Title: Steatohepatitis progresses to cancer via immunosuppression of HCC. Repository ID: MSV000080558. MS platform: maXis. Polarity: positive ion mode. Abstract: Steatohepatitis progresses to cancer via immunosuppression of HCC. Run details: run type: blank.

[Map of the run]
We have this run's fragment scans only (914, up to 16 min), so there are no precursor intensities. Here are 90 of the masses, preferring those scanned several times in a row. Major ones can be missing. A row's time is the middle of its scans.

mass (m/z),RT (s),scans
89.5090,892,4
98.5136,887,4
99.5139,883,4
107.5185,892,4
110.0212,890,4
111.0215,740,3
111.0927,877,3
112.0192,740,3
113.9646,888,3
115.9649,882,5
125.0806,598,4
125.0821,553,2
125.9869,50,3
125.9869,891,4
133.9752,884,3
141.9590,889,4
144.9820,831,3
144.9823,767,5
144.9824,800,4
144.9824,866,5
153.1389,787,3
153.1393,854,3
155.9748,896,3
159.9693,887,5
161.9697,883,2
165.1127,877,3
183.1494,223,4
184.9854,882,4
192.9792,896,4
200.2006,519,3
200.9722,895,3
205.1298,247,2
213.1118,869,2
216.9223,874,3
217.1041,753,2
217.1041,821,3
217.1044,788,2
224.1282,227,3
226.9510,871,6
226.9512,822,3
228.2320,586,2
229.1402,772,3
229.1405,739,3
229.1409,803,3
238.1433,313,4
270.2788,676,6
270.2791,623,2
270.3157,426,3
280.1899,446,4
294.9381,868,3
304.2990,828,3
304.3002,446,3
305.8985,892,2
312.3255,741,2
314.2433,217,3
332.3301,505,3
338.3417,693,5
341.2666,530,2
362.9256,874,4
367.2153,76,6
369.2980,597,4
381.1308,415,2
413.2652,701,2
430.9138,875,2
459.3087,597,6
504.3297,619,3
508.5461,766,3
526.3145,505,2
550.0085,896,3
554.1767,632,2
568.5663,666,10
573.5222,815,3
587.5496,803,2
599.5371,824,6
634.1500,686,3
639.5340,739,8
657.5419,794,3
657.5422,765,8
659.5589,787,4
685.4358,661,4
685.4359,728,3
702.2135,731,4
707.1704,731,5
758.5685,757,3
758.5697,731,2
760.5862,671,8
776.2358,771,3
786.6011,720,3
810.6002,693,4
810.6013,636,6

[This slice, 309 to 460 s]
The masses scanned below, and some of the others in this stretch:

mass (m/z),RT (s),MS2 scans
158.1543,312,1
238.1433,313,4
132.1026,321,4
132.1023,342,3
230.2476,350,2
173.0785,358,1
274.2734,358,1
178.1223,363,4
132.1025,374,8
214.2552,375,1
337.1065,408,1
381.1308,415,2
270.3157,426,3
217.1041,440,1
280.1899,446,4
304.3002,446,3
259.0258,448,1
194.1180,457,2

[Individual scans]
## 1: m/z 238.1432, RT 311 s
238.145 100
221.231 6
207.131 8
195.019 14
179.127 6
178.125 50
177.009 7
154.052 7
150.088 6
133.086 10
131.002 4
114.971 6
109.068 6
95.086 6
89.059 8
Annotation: Tentative composition C13H20NO3+. The call may need more than this one scan.

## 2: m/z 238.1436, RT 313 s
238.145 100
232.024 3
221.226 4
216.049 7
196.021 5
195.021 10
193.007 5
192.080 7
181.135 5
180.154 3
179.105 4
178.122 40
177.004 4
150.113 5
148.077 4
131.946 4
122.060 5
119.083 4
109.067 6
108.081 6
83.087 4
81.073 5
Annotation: Tentative formulas, best first: C13H20NO3+, score 0.23. Losses from the precursor: C2H4O2 to 178.122. By mass alone: 83.087 C6H11+.

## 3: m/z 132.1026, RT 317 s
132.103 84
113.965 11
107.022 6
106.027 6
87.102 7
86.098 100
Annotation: Composition C6H14NO2+; not identified further. This scan alone may not settle the call.

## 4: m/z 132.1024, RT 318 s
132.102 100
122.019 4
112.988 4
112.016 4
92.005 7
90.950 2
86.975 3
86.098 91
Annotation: Tentative composition C6H14NO2+.

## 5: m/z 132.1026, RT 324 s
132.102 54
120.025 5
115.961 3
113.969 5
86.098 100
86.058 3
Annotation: Tentative composition C6H14NO2+.

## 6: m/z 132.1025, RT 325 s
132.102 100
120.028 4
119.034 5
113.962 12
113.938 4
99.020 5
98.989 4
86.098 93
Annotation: Composition C6H14NO2+; not identified further. This scan alone may not settle the call.

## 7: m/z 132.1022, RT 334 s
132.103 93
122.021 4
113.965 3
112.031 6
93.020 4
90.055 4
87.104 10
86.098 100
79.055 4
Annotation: Composition C6H14NO2+; not identified further. This scan alone may not settle the call.

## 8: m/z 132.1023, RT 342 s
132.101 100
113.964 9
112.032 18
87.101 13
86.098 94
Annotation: [M+H]+ of C6H13NO2; a weak lead is Leucine, CC(C)CC(N)C(=O)O or something close to it.
Peaks:
- 132.101 = precursor
- 86.098 = C5H12N+

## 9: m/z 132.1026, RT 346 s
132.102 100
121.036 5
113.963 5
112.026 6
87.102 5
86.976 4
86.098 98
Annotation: Composition C6H14NO2+; not identified further. This scan alone may not settle the call.

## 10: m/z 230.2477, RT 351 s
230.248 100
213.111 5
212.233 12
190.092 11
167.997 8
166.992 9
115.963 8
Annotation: Tentative composition C14H32NO+.

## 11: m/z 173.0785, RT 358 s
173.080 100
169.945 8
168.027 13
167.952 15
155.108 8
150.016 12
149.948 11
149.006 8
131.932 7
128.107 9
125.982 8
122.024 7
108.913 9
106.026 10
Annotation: Tentative composition C6H14NaO4+. The call may need more than this one scan.

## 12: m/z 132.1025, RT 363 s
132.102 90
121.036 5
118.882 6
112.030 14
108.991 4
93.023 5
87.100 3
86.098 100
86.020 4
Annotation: [M+H]+ of C6H13NO2; a weak lead is Leucine, CC(C)CC(N)C(=O)O or something close to it. This scan alone may not settle the call.
Peaks:
- 132.102 = precursor
- 86.098 = C5H12N+

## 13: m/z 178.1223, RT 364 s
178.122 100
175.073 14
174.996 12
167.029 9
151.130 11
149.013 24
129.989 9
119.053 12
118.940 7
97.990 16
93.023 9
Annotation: Composition C11H16NO+; not identified further. This scan alone may not settle the call.

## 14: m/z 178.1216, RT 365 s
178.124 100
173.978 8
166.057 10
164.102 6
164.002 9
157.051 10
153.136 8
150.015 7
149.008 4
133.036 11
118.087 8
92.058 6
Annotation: Tentative composition C11H16NO+. This scan alone may not settle the call.

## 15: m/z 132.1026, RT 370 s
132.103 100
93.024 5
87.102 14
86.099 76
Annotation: Tentative composition C6H14NO2+.

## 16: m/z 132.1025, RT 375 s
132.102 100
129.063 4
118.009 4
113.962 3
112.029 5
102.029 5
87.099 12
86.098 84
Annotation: [M+H]+ of C6H13NO2; a weak lead is Leucine, CC(C)CC(N)C(=O)O or something close to it. Likely class: Carboxylic acids and derivatives.
Peaks:
- 132.102 = precursor
- 86.098 = C5H12N+

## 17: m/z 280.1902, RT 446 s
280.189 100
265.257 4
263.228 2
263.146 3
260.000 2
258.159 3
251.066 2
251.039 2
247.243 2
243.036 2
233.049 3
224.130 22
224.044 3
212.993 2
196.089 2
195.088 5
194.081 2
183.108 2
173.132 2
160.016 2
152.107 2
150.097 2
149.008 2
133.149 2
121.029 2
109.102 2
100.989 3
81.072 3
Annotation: Ion C16H26NO3+, likely [M+H]+ of C16H25NO3; structure open.
Peaks:
- 280.189 = precursor
- 224.130 = C12H18NO3+
- 194.081 = C10H12NO3+
- 173.132 = C13H17+
- 152.107 = C9H14NO+
- 121.029 = C7H5O2+
- 109.102 = C8H13+

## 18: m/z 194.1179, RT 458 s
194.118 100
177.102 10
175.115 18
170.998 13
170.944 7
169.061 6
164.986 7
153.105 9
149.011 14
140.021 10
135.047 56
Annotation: Composition C11H16NO2+; not identified further. This scan alone may not settle the call. Much of the strong signal is not assigned to this ion.

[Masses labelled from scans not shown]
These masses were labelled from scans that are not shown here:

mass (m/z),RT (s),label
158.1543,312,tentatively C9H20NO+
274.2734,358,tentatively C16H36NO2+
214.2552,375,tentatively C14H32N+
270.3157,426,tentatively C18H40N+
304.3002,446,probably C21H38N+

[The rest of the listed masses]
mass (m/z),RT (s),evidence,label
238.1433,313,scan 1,tentatively C13H20NO3+
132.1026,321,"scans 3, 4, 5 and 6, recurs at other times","probably C6H14NO2+ (perhaps background, or a peak's tail)"
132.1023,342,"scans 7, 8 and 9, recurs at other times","tentatively Leucine or an isomer, C6H13NO2 [M+H]+ (perhaps background, or a peak's tail)"
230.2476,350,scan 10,tentatively C14H32NO+
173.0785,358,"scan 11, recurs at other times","tentatively C6H14NaO4+ (perhaps background, or a peak's tail)"
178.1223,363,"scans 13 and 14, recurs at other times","probably C11H16NO+ (perhaps background, or a peak's tail)"
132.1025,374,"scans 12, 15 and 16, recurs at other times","tentatively Leucine or an isomer, C6H13NO2 [M+H]+ (perhaps background, or a peak's tail)"
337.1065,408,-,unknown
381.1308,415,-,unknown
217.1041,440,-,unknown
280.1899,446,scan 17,probably C16H25NO3 [M+H]+
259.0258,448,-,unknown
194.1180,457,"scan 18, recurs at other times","probably C11H16NO2+ (the spectrum may be mixed) (perhaps background, or a peak's tail)"